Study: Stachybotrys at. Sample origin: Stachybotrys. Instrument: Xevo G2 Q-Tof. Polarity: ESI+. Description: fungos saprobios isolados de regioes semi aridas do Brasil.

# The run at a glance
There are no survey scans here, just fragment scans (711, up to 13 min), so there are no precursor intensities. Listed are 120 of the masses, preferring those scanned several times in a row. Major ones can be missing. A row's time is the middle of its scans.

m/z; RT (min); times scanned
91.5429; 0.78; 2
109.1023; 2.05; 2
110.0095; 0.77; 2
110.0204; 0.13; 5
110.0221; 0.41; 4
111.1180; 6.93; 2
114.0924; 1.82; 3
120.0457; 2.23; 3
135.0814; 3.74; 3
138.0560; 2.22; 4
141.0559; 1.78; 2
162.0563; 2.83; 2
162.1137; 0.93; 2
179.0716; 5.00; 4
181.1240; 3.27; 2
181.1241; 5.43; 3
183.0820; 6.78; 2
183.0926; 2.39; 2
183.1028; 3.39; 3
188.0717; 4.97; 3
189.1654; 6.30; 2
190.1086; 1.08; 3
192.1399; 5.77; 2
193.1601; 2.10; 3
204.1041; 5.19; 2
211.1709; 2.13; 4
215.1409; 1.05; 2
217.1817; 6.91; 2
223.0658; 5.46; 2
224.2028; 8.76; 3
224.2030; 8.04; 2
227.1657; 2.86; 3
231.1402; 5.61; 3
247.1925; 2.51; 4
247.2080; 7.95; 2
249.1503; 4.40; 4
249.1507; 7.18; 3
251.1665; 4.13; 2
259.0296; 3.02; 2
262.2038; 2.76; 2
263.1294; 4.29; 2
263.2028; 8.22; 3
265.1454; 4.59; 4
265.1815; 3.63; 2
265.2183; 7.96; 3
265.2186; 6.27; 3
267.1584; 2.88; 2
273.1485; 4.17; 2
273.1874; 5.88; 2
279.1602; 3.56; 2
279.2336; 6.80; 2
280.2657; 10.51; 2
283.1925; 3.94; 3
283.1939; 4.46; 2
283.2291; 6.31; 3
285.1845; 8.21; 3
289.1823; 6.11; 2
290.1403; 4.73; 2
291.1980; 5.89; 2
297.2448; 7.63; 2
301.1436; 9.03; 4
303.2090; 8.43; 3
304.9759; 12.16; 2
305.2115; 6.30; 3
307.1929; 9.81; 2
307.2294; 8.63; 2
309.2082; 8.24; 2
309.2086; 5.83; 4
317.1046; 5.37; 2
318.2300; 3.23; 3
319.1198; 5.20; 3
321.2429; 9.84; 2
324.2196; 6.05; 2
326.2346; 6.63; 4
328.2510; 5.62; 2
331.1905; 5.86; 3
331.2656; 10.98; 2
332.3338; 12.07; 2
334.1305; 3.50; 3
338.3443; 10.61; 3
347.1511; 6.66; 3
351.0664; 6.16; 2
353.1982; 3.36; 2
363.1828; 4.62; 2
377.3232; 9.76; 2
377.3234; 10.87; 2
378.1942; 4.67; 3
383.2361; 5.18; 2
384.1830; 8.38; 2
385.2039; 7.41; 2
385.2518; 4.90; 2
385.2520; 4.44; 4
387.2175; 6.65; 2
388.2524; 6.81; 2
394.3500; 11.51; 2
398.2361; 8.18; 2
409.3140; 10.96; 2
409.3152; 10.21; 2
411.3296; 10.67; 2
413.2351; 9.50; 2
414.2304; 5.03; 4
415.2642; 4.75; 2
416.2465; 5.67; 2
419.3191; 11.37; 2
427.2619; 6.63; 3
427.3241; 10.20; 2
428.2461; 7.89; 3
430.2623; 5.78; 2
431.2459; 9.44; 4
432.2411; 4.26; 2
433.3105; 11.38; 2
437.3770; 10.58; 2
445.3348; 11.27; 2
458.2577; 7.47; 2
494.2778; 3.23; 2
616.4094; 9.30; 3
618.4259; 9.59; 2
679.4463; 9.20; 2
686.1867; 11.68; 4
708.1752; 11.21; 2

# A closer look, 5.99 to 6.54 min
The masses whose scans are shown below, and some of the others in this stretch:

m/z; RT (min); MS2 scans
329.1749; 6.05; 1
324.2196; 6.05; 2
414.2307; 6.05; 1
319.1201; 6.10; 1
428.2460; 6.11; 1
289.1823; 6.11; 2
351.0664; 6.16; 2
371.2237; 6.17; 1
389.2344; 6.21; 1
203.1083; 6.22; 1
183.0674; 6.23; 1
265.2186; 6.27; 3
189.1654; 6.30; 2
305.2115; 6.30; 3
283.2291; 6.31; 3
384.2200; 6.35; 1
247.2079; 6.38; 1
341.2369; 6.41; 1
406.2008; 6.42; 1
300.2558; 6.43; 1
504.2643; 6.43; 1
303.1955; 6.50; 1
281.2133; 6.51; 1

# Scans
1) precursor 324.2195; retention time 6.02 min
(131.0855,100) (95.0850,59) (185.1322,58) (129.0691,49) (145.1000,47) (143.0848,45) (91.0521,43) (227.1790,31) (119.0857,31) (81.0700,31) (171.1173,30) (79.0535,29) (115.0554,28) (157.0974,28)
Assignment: Best ion formula, uncertain: C18H30NO4+.
Peak formulas, by exact mass:
79.0535 = C6H7+
81.0700 = C6H9+
95.0850 = C7H11+
119.0857 = C9H11+
129.0691 = C10H9+
131.0855 = C10H11+
143.0848 = C11H11+
145.1000 = C11H13+
171.1173 = C13H15+
227.1790 = C17H23+

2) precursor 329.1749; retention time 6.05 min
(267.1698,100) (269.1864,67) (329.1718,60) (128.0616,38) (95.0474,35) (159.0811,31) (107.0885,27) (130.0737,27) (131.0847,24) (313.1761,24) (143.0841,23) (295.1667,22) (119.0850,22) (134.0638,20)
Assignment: Fragments with one fitting formula: 131.0847 C10H11+, 119.0850 C9H11+.

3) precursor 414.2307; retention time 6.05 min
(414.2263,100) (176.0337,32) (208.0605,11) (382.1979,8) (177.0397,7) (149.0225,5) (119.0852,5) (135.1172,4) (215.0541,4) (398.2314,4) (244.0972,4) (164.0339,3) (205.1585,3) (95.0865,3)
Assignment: Ion C24H32NO5+, likely [M+H]+ of C24H31NO5; structure open.
Peak formulas, by exact mass:
119.0852 = C9H11+
135.1172 = C10H15+
149.0225 = C8H5O3+
164.0339 = C8H6NO3+
176.0337 = C9H6NO3+
205.1585 = C14H21O+
208.0605 = C10H10NO4+
244.0972 = C14H14NO3+
382.1979 = C23H28NO4+ (loss of CH4O)
414.2263 = C24H32NO5+ precursor

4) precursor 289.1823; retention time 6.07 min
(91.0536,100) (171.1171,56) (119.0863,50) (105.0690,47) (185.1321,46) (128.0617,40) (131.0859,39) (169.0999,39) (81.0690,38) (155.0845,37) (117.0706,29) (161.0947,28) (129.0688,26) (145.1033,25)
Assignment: Ion formula C18H25O3+; adduct and structure open.
Peak formulas, by exact mass:
81.0690 = C6H9+
91.0536 = C7H7+
105.0690 = C8H9+
117.0706 = C9H9+
119.0863 = C9H11+
128.0617 = C10H8+•
129.0688 = C10H9+
131.0859 = C10H11+
155.0845 = C12H11+
161.0947 = C11H13O+
169.0999 = C13H13+
171.1171 = C13H15+
185.1321 = C14H17+

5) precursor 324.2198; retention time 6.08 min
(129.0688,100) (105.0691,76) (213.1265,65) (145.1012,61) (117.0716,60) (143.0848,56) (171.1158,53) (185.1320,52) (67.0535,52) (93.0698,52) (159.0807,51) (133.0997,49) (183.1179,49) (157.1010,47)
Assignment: Best ion formula, uncertain: C18H30NO4+.
Peak formulas, by exact mass:
67.0535 = C5H7+
93.0698 = C7H9+
105.0691 = C8H9+
129.0688 = C10H9+
143.0848 = C11H11+
145.1012 = C11H13+
157.1010 = C12H13+
159.0807 = C11H11O+
171.1158 = C13H15+
213.1265 = C15H17O+

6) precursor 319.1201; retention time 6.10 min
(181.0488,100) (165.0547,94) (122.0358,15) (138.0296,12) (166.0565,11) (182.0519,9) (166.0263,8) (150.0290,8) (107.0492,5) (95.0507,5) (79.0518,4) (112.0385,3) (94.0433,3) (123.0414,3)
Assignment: Fragments with one fitting formula: 150.0290 C6H4N3O2+.

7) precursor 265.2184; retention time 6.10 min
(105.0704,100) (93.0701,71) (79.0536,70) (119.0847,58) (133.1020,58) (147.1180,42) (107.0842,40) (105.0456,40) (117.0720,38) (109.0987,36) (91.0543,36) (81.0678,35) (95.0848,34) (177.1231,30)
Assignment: Ion formula C17H29O2+; adduct and structure open.

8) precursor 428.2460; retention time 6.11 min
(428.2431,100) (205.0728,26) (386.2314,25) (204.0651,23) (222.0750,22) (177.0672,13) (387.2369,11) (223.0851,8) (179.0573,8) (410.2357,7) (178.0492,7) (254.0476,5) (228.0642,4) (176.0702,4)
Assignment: Ion C25H34NO5+, likely [M+H]+ of C25H33NO5; structure open. Likely class: Isoindoles and derivatives.
Peak formulas, by exact mass:
176.0702 = C10H10NO2+
178.0492 = C9H8NO3+
179.0573 = C9H9NO3+•
204.0651 = C11H10NO3+
205.0728 = C11H11NO3+•
222.0750 = C11H12NO4+
228.0642 = C13H10NO3+
386.2314 = C23H32NO4+ (loss of C2H2O)
428.2431 = C25H34NO5+ precursor

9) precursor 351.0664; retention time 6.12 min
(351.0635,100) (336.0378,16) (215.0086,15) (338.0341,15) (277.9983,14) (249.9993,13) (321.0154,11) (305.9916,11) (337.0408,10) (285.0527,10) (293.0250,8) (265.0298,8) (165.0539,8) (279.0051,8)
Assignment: [M+H]+ of C17H15ClO6, probably griseophenone, COC1=CC(=O)C=C(C)C12Oc1c(Cl)c(OC)cc(OC)c1C2=O. Likely class: Benzofurans.
Ranked candidates for C17H15ClO6 [M+H]+:
griseophenone, COC1=CC(=O)C=C(C)C12Oc1c(Cl)c(OC)cc(OC)c1C2=O (83%)
other (17%)
Peak formulas, by exact mass:
165.0539 = C9H9O3+
215.0086 = C9H8ClO4+
277.9983 = C13H7ClO5+•
279.0051 = C13H8ClO5+ (loss of C4H8O)
285.0527 = C13H14ClO5+ (loss of C4H2O)
321.0154 = C15H10ClO6+ (loss of C2H6)
336.0378 = C16H13ClO6+•
351.0635 = C17H16ClO6+ precursor

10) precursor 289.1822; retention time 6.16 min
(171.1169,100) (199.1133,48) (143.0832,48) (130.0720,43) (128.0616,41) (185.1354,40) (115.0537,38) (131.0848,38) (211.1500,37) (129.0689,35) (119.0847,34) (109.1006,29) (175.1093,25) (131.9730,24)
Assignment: Fragments with one fitting formula: 109.1006 C8H13+.

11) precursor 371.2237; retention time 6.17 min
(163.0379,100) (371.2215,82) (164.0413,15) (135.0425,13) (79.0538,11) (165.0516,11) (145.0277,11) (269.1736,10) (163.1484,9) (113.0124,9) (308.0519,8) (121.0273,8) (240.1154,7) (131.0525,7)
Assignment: Best ion formula, uncertain: C23H31O4+.
Peak formulas, by exact mass:
79.0538 = C6H7+
121.0273 = C7H5O2+
145.0277 = C9H5O2+
163.0379 = C9H7O3+
163.1484 = C12H19+
269.1736 = C15H25O4+
371.2215 = C23H31O4+ precursor

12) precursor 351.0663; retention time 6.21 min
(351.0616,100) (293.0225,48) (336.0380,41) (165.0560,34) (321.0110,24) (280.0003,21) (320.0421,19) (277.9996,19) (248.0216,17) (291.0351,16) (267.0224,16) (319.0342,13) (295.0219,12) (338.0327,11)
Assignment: [M+H]+ of C17H15ClO6, probably griseophenone, COC1=CC(=O)C=C(C)C12Oc1c(Cl)c(OC)cc(OC)c1C2=O.

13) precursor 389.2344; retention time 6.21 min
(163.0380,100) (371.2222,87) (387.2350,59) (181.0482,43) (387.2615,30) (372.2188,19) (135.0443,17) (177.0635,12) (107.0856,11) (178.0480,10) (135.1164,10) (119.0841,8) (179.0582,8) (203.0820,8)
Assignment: Ion C23H33O5+, likely [M+H]+ of C23H32O5; structure open.
Ranked candidates for C23H32O5 [M+H]+:
Mer-NF5003E, CC1CCC2C(C)(C)C(O)CCC2(C)C12Cc1c(O)cc(CO)c(C=O)c1O2 (18%)
CC1CCC2C(C)(C)C(O)CCC2(C)C12Cc1c(cc(CO)c(C=O)c1O)O2 (18%)
Myrothecisin D, CC1CCC2C(=CCC(O)C2(C)C)C1(C)Cc1c(O)cc(CO)c(C=O)c1O (10%)
CC1CCC2C(C)(C)C(O)CCC2(C)C12Cc1c(O)cc3c(c1O2)OC(O)C3 (4%)
CC1CCC2C(C)(C)C(O)CCC2(C)C12Cc1c(O)cc3c(c1O2)COC3O (4%)
other (46%)
Peak formulas, by exact mass:
107.0856 = C8H11+
135.0443 = C8H7O2+
135.1164 = C10H15+
163.0380 = C9H7O3+
181.0482 = C9H9O4+
371.2222 = C23H31O4+ (loss of H2O)

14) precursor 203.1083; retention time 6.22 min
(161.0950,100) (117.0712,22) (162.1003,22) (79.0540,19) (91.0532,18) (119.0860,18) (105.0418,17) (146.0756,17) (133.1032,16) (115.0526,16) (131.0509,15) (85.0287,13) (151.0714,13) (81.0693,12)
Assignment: Ion formula C13H15O2+; adduct and structure open.

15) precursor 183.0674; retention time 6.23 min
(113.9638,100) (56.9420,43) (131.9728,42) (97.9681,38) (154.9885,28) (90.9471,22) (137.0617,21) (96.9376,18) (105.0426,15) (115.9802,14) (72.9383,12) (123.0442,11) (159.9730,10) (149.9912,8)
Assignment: Best ion formula, uncertain: C9H11O4+. Some main peaks are unassigned, so the spectrum may be mixed.

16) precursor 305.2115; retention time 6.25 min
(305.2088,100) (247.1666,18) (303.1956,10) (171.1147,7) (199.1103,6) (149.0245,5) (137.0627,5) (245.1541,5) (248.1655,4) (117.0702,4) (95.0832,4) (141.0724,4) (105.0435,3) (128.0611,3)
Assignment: Best ion formula, uncertain: C19H29O3+. This scan alone may not settle the call.

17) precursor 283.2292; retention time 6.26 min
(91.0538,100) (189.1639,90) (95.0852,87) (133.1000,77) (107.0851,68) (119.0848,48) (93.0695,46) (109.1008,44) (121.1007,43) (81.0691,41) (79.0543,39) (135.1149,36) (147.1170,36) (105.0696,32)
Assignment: Ion formula C17H31O3+; adduct and structure open.
Peak formulas, by exact mass:
79.0543 = C6H7+
81.0691 = C6H9+
91.0538 = C7H7+
93.0695 = C7H9+
95.0852 = C7H11+
105.0696 = C8H9+
107.0851 = C8H11+
109.1008 = C8H13+
119.0848 = C9H11+
121.1007 = C9H13+
133.1000 = C10H13+
147.1170 = C11H15+
189.1639 = C14H21+

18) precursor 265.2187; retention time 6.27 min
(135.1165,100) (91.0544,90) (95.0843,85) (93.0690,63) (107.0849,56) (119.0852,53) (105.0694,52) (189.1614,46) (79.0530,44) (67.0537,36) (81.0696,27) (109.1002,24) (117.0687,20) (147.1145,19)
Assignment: Ion formula C17H29O2+; adduct and structure open.
Peak formulas, by exact mass:
67.0537 = C5H7+
79.0530 = C6H7+
81.0696 = C6H9+
91.0544 = C7H7+
93.0690 = C7H9+
95.0843 = C7H11+
105.0694 = C8H9+
107.0849 = C8H11+
109.1002 = C8H13+
117.0687 = C9H9+
119.0852 = C9H11+
135.1165 = C10H15+

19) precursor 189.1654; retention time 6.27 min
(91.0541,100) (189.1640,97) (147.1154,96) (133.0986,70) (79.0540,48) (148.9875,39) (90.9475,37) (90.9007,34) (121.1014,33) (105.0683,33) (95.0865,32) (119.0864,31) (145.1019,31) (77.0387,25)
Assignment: Ion formula C14H21+; adduct and structure open.

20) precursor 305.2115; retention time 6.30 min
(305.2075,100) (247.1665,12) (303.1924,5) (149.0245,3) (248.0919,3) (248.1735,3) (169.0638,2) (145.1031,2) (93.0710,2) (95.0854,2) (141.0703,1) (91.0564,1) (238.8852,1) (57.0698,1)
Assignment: Fragments with one fitting formula: 95.0854 C7H11+, 57.0698 C4H9+.

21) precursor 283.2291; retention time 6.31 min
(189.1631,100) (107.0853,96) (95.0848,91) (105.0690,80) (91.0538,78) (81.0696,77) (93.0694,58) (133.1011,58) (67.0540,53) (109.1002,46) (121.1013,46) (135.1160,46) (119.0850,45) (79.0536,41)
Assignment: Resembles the [M+H-H2O]+ spectrum of a known compound (C=CCCCCCCCCCC=CC(O)CC(O)CO, m/z 267.2319); the precursor differs by +O. Ion formula C17H31O3+. The scaffold is a hypothesis.
Peak formulas, by exact mass:
79.0536 = C6H7+
81.0696 = C6H9+
91.0538 = C7H7+
93.0694 = C7H9+
95.0848 = C7H11+
105.0690 = C8H9+
107.0853 = C8H11+
109.1002 = C8H13+
119.0850 = C9H11+
121.1013 = C9H13+
133.1011 = C10H13+
135.1160 = C10H15+
189.1631 = C14H21+

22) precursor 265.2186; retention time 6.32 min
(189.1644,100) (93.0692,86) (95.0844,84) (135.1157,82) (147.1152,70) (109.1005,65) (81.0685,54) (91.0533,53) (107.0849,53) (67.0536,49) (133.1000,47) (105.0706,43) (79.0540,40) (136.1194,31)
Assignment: Ion formula C17H29O2+; adduct and structure open.
Peak formulas, by exact mass:
67.0536 = C5H7+
79.0540 = C6H7+
91.0533 = C7H7+
93.0692 = C7H9+
95.0844 = C7H11+
105.0706 = C8H9+
107.0849 = C8H11+
109.1005 = C8H13+
133.1000 = C10H13+
135.1157 = C10H15+
189.1644 = C14H21+ (loss of C3H8O2)

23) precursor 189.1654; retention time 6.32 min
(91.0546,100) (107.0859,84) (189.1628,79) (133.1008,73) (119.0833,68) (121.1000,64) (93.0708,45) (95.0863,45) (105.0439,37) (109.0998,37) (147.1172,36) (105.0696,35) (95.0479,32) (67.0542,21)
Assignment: Ion formula C14H21+; adduct and structure open.
Peak formulas, by exact mass:
67.0542 = C5H7+
91.0546 = C7H7+ (loss of C7H14)
95.0863 = C7H11+ (loss of C7H10)
105.0696 = C8H9+ (loss of C6H12)
107.0859 = C8H11+ (loss of C6H10)
109.0998 = C8H13+ (loss of C6H8)
121.1000 = C9H13+ (loss of C5H8)
133.1008 = C10H13+ (loss of C4H8)
147.1172 = C11H15+ (loss of C3H6)
189.1628 = C14H21+ precursor

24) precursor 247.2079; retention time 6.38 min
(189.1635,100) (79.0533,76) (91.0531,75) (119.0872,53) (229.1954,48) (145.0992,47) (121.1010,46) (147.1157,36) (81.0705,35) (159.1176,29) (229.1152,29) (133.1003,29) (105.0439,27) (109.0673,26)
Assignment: Ion formula C17H27O+; adduct and structure open.
Peak formulas, by exact mass:
79.0533 = C6H7+
81.0705 = C6H9+
91.0531 = C7H7+
121.1010 = C9H13+
133.1003 = C10H13+
147.1157 = C11H15+
159.1176 = C12H15+ (loss of C5H12O)
189.1635 = C14H21+ (loss of C3H6O)
229.1954 = C17H25+ (loss of H2O)

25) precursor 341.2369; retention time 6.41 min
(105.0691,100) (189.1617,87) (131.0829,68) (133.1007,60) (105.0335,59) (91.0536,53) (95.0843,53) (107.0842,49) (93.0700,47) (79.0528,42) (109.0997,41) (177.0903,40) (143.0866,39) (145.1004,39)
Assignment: Fragments with one fitting formula: 133.1007 C10H13+, 105.0691 C8H9+, 93.0700 C7H9+, 91.0536 C7H7+.

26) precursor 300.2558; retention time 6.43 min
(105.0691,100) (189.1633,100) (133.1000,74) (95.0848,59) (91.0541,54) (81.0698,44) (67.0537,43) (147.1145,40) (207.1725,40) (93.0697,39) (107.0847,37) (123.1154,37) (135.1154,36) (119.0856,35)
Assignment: Best ion formula, uncertain: C17H34NO3+.
Peak formulas, by exact mass:
67.0537 = C5H7+
81.0698 = C6H9+
91.0541 = C7H7+
93.0697 = C7H9+
95.0848 = C7H11+
105.0691 = C8H9+
107.0847 = C8H11+
119.0856 = C9H11+
123.1154 = C9H15+
133.1000 = C10H13+
135.1154 = C10H15+
189.1633 = C14H21+
207.1725 = C14H23O+

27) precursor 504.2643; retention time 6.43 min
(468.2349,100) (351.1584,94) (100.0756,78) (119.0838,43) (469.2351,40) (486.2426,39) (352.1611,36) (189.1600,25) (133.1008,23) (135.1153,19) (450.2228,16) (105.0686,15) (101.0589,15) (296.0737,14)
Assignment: Best ion formula, uncertain: C27H38NO8+.

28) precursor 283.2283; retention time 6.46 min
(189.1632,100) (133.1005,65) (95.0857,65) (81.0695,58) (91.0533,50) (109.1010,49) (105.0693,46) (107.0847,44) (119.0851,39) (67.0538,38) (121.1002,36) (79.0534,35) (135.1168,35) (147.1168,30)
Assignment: Ion formula C17H31O3+; adduct and structure open.
Peak formulas, by exact mass:
67.0538 = C5H7+
79.0534 = C6H7+
81.0695 = C6H9+
91.0533 = C7H7+
95.0857 = C7H11+
105.0693 = C8H9+
107.0847 = C8H11+
109.1010 = C8H13+
119.0851 = C9H11+
121.1002 = C9H13+
133.1005 = C10H13+
135.1168 = C10H15+
147.1168 = C11H15+
189.1632 = C14H21+

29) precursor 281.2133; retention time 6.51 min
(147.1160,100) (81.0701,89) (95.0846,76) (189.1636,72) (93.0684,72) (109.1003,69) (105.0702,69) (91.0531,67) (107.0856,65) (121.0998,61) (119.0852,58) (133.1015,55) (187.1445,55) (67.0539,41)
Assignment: Ion formula C17H29O3+; adduct and structure open.
Peak formulas, by exact mass:
67.0539 = C5H7+
81.0701 = C6H9+
91.0531 = C7H7+
95.0846 = C7H11+
105.0702 = C8H9+
107.0856 = C8H11+
109.1003 = C8H13+
119.0852 = C9H11+
133.1015 = C10H13+
147.1160 = C11H15+
189.1636 = C14H21+ (loss of C3H8O3)

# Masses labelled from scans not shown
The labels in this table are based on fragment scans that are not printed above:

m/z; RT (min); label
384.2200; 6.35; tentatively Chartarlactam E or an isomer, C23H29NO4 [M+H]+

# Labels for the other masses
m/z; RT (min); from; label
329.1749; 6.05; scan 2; not assigned
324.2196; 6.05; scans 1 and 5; tentatively C18H30NO4+
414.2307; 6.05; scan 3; probably C24H31NO5 [M+H]+
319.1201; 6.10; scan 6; not assigned
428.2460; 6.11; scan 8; probably C25H33NO5 [M+H]+
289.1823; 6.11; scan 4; C18H25O3+
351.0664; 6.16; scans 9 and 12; likely griseophenone, C17H15ClO6 [M+H]+
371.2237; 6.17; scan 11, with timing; probably [M+H-H2O]+ of the molecule that gives 389.2344 (C23H32O5)
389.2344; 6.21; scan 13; probably C23H32O5 [M+H]+
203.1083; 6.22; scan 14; probably C13H15O2+
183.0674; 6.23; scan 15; tentatively C9H11O4+ (the spectrum may be mixed)
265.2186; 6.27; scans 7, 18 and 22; probably C17H29O2+
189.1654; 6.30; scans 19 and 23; probably C14H21+
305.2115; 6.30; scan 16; tentatively C19H29O3+
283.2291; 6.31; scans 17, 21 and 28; C17H31O3+
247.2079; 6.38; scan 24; C17H27O+
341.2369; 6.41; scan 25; not assigned
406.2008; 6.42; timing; probably [M+Na]+ of the molecule that gives 384.2200 (tentatively Chartarlactam E or an isomer)
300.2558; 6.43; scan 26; tentatively C17H34NO3+
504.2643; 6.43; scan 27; tentatively C27H38NO8+
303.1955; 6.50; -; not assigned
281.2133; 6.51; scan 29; C17H29O3+

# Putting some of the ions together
- At 6.21 min, 2 masses probably come from one molecule, C23H32O5: 389.2344 [M+H]+ and 371.2237 [M+H-H2O]+.
- At 6.35 min, 2 masses probably come from one molecule, tentatively Chartarlactam E or an isomer (C23H29NO4): 384.2200 [M+H]+ and 406.2008 [M+Na]+.